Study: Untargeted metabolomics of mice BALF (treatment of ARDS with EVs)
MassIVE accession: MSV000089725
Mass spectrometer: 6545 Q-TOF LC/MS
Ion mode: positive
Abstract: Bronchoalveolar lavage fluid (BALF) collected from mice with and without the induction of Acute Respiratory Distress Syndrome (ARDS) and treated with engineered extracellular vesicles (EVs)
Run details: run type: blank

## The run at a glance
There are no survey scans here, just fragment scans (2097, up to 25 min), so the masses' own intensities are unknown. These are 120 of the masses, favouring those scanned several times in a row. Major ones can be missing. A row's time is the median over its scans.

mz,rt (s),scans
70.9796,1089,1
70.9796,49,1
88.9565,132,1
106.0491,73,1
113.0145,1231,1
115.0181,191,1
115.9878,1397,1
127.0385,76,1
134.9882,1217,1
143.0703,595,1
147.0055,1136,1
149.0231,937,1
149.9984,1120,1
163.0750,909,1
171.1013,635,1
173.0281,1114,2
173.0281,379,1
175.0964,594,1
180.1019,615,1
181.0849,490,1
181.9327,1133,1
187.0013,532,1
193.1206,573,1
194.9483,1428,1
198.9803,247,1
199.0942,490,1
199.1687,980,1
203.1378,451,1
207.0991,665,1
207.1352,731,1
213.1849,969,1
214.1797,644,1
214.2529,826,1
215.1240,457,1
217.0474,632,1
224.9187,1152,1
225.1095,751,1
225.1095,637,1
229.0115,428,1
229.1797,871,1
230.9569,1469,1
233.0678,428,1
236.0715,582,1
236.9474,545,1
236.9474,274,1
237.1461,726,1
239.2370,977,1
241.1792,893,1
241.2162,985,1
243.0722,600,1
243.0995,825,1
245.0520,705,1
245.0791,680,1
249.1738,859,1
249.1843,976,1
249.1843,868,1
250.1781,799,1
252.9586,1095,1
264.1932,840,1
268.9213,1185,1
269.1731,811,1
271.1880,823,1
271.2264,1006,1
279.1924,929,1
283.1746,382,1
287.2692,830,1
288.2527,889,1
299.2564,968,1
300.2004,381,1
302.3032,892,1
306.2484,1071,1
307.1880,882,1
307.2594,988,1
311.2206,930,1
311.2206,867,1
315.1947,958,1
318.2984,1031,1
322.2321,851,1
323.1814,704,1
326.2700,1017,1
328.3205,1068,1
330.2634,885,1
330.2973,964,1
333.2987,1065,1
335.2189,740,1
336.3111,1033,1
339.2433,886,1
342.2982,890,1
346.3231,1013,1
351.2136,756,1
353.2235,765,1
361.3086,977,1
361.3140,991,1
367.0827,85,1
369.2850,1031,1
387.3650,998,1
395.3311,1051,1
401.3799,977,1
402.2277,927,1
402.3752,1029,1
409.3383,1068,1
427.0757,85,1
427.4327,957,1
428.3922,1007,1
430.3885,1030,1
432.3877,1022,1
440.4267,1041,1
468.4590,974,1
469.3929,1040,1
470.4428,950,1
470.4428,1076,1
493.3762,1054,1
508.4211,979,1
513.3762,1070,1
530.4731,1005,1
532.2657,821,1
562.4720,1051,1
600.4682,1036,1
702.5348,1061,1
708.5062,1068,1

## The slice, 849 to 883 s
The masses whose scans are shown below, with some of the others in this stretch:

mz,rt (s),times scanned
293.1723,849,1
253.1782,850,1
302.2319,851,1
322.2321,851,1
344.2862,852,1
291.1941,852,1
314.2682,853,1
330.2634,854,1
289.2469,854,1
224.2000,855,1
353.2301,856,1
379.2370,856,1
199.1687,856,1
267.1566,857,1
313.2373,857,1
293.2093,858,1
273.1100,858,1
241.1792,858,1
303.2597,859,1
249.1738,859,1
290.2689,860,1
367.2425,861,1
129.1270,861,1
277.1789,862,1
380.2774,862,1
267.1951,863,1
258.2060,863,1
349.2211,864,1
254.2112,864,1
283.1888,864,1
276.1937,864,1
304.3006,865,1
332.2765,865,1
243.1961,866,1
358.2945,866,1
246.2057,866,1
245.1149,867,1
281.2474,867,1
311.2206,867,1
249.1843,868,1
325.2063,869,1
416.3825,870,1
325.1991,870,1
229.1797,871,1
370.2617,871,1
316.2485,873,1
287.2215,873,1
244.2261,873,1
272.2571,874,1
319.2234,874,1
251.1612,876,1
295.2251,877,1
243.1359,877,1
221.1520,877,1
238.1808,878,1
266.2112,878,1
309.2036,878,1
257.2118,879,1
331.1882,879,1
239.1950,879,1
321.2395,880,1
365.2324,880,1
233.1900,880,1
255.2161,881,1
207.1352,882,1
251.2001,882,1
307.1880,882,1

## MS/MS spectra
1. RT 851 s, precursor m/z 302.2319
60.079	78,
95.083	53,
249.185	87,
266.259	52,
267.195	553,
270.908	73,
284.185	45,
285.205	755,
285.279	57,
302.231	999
Ion formula probably C16H32NO4+. Estimated probability 0.82.
Assigned peaks: 249.185: C16H25O2+ loss of 2 H2O + NH3; 267.195: C16H27O3+ loss of H2O + NH3; 285.205: C16H29O4+ loss of NH3; 302.231: C16H32NO4+ precursor

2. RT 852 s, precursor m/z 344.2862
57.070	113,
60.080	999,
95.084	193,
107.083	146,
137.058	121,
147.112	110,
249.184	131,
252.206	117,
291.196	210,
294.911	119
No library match. No confident formula. By mass alone: 60.080 C3H10N+, 57.070 C4H9+.

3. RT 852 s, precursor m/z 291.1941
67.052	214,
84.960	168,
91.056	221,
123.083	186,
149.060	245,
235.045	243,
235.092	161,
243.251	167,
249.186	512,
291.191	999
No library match. No confident formula.

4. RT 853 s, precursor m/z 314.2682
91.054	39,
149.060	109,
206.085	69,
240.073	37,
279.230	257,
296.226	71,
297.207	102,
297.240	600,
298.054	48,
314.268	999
Ion formula probably C18H36NO3+.

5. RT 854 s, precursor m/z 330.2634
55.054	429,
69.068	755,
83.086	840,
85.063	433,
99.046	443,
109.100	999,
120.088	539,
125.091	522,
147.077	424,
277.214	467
Ion formula probably C18H36NO4+. Some main peaks are unassigned, so the spectrum may be mixed.

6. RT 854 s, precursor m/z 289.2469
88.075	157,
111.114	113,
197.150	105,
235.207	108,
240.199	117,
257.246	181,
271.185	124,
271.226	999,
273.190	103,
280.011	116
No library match. No confident formula. By mass alone: 88.075 C4H10NO+.

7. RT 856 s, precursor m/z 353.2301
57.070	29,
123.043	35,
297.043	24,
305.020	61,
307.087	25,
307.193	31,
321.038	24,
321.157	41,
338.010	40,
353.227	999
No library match. No confident formula. By mass alone: 57.070 C4H9+.

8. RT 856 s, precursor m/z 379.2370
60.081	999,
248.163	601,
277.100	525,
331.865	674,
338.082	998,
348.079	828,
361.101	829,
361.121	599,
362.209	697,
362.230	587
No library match. No confident formula. Neutral losses: NH3 to 362.209. By mass alone: 60.081 C3H10N+.

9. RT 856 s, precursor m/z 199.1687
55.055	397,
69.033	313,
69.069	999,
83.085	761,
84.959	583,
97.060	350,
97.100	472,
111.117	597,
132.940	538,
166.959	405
Ion formula probably C12H23O2+. Some main peaks are unassigned, so the spectrum may be mixed.

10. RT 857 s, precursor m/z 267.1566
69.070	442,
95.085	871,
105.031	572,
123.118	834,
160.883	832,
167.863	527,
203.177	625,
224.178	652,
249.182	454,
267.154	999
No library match. No confident formula. By mass alone: 123.118 C9H15+, 69.070 C5H9+.

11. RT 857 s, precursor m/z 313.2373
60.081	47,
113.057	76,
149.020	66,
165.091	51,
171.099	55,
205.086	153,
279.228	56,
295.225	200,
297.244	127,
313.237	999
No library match. No confident formula. Neutral losses: H2O to 295.225. By mass alone: 60.081 C3H10N+.

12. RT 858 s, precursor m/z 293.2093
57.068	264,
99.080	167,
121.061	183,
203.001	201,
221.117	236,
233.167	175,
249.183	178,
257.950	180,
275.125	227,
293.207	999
Ion formula probably C16H30NaO3+. Another ion of the same compound would help confirm this.

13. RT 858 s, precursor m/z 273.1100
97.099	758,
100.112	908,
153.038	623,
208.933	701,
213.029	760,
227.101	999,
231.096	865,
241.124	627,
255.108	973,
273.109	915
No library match. No confident formula. By mass alone: 100.112 C6H14N+.

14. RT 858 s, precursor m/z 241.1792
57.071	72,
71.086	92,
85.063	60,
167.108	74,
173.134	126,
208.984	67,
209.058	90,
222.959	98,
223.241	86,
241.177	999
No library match. No confident formula. By mass alone: 71.086 C5H11+, 57.071 C4H9+.

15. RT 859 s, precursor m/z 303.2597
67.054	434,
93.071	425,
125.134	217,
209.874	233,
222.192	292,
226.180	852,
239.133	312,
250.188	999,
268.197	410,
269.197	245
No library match. No confident formula. By mass alone: 93.071 C7H9+.

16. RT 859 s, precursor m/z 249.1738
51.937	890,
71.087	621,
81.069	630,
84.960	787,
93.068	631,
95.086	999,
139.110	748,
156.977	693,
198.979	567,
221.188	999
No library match. No confident formula. By mass alone: 71.087 C5H11+.

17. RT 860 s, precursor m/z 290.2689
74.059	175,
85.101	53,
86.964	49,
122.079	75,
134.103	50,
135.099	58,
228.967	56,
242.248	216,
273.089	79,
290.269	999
Ion formula probably C16H36NO3+.

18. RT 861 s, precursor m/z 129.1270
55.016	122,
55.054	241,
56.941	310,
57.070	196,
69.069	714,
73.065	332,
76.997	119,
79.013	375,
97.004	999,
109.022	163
Likely formula C8H16O ([M+H]+, ion C8H17O+). Some main peaks are unassigned, so the spectrum may be mixed.

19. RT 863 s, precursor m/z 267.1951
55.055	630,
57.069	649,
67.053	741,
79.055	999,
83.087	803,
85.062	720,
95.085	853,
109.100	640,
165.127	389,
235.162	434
Ion formula probably C16H27O3+. Estimated probability 0.58.
Assigned peaks: 55.055: C4H7+; 57.069: C4H9+; 67.053: C5H7+; 79.055: C6H7+; 83.087: C6H11+; 95.085: C7H11+; 109.100: C8H13+; 165.127: C11H17O+

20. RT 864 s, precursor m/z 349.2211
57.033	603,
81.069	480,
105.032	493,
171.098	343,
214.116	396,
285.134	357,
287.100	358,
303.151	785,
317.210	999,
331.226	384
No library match. No confident formula. By mass alone: 57.033 C3H5O+.

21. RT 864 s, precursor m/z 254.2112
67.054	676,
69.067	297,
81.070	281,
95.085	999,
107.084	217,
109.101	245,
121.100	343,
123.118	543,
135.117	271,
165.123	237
Ion formula C15H28NO2+; adduct and structure open. Estimated probability 1.00.
Assigned peaks: 67.054: C5H7+; 81.070: C6H9+; 95.085: C7H11+; 109.101: C8H13+; 121.100: C9H13+; 135.117: C10H15+

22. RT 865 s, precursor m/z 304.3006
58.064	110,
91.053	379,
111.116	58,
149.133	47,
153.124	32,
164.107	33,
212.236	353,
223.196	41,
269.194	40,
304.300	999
Ion formula C21H38N+; adduct and structure open. Estimated probability 1.00. Class: Benzene and substituted derivatives.
Assigned peaks: 58.064: C3H8N+; 91.053: C7H7+; 111.116: C8H15+; 149.133: C11H17+; 304.300: C21H38N+ precursor

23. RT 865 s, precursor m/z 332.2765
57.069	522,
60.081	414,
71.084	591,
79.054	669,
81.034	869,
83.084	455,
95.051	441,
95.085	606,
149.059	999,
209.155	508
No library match. No confident formula. By mass alone: 95.085 C7H11+, 83.084 C6H11+, 81.034 C5H5O+, 60.081 C3H10N+, 57.069 C4H9+.

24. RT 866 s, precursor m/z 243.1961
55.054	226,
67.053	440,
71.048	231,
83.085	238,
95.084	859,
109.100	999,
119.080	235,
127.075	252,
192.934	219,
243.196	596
Ion formula probably C14H27O3+.

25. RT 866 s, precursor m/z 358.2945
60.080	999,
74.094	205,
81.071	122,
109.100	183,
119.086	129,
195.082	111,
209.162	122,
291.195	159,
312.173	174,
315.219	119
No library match. Candidate ion formulas, none certain: C20H40NO4+ 0.31. By mass alone: 119.086 C9H11+, 81.071 C6H9+, 60.080 C3H10N+.

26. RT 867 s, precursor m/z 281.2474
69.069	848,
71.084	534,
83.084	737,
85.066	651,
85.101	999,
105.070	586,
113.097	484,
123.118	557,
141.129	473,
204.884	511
Ion formula probably C18H33O2+. Estimated probability 0.83.
Assigned peaks: 69.069: C5H9+; 85.066: C5H9O+; 85.101: C6H13+; 105.070: C8H9+; 113.097: C7H13O+; 123.118: C9H15+; 141.129: C9H17O+

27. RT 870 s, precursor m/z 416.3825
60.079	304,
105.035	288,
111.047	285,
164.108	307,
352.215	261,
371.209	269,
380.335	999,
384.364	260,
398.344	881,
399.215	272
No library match. No confident formula. By mass alone: 164.108 C10H14NO+.

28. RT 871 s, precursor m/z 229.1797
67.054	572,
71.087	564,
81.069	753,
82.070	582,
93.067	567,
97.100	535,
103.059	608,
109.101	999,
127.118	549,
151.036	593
Ion formula probably C13H25O3+.

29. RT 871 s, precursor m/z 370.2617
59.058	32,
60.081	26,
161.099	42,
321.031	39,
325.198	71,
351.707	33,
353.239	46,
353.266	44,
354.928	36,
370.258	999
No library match. No confident formula. By mass alone: 60.081 C3H10N+.

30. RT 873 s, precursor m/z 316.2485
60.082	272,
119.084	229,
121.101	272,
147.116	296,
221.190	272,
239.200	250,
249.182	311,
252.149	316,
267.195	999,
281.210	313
Ion formula probably C17H34NO4+. Estimated probability 0.84.
Assigned peaks: 121.101: C9H13+; 221.190: C15H25O+; 239.200: C15H27O2+ loss of C2H7NO2; 267.195: C16H27O3+; 281.210: C17H29O3+ loss of H2O + NH3

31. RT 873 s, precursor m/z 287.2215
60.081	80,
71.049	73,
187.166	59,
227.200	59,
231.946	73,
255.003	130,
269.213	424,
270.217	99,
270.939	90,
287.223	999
Ion formula probably C16H31O4+. Estimated probability 0.87.
Assigned peaks: 71.049: C4H7O+; 227.200: C14H27O2+ loss of C2H4O2; 269.213: C16H29O3+ loss of H2O; 287.223: C16H31O4+ precursor

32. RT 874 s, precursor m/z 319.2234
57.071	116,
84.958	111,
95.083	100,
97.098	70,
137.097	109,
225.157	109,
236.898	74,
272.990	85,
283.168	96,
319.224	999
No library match. No confident formula. By mass alone: 137.097 C9H13O+, 57.071 C4H9+.

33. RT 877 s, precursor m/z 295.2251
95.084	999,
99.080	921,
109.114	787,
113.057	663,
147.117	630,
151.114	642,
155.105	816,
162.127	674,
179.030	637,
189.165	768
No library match. No confident formula. By mass alone: 147.117 C11H15+.

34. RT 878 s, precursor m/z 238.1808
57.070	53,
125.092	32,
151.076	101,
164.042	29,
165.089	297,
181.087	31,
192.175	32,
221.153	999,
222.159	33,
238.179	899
Ion formula C14H24NO2+; adduct and structure open. Estimated probability 0.99.
Assigned peaks: 57.070: C4H9+; 151.076: C9H11O2+ loss of C5H13N; 221.153: C14H21O2+ loss of NH3; 238.179: C14H24NO2+ precursor

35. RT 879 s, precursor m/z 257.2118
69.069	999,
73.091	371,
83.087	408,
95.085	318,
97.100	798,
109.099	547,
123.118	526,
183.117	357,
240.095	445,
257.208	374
Likely formula C15H28O3 ([M+H]+, ion C15H29O3+). Some main peaks are unassigned, so the spectrum may be mixed.

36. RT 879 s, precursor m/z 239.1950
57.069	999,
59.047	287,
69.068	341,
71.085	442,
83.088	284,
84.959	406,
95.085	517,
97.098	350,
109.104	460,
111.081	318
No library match. No confident formula.

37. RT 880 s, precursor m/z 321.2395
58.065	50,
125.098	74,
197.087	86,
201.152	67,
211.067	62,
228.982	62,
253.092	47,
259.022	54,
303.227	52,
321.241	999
Ion formula probably C18H34NaO3+. Another ion of the same compound would help confirm this.

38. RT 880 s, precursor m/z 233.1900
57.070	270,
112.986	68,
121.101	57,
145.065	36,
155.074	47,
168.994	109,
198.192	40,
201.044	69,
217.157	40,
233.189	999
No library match. No confident formula. By mass alone: 121.101 C9H13+, 57.070 C4H9+.

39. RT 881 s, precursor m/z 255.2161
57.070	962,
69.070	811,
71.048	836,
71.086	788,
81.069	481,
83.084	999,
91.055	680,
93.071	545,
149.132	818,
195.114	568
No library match. No confident formula. By mass alone: 71.086 C5H11+, 69.070 C5H9+, 57.070 C4H9+.

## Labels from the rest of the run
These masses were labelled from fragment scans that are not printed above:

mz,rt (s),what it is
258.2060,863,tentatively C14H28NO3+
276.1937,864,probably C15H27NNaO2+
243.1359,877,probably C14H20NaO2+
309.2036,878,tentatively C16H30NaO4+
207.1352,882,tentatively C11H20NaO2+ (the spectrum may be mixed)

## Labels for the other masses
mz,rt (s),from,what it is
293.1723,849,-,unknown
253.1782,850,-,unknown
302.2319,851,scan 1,tentatively C16H32NO4+
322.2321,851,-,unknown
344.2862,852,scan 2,unknown
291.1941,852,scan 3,unknown
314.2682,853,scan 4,tentatively C18H36NO3+
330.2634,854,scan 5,tentatively C18H36NO4+ (the spectrum may be mixed)
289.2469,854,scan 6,unknown
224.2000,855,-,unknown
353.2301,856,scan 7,unknown
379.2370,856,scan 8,unknown
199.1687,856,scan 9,tentatively C12H23O2+ (the spectrum may be mixed)
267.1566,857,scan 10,unknown
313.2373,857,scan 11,unknown
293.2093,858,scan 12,tentatively C16H30NaO3+
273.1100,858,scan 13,unknown
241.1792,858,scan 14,unknown
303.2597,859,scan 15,unknown
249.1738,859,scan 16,unknown
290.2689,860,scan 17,tentatively C16H36NO3+
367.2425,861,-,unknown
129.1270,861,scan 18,probably C8H16O [M+H]+ (the spectrum may be mixed)
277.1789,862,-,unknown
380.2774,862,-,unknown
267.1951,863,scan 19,tentatively C16H27O3+
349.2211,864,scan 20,unknown
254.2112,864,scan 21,C15H28NO2+
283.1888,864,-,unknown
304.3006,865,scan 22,C21H38N+
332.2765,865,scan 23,unknown
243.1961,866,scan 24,tentatively C14H27O3+
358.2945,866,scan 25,unknown
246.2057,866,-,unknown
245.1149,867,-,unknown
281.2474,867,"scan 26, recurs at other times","tentatively C18H33O2+ (perhaps background, or a peak's tail)"
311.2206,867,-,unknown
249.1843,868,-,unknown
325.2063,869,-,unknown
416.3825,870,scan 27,unknown
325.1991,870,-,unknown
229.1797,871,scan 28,tentatively C13H25O3+
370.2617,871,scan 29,unknown
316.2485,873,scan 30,tentatively C17H34NO4+
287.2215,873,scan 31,tentatively C16H31O4+
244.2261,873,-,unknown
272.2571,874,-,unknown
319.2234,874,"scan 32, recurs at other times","unknown (perhaps background, or a peak's tail)"
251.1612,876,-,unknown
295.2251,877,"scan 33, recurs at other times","unknown (perhaps background, or a peak's tail)"
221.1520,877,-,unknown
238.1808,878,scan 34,C14H24NO2+
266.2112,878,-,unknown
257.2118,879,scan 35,probably C15H28O3 [M+H]+ (the spectrum may be mixed)
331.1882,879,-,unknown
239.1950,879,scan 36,unknown
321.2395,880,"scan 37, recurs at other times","tentatively C18H34NaO3+ (perhaps background, or a peak's tail)"
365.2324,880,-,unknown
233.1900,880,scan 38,unknown
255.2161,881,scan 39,unknown
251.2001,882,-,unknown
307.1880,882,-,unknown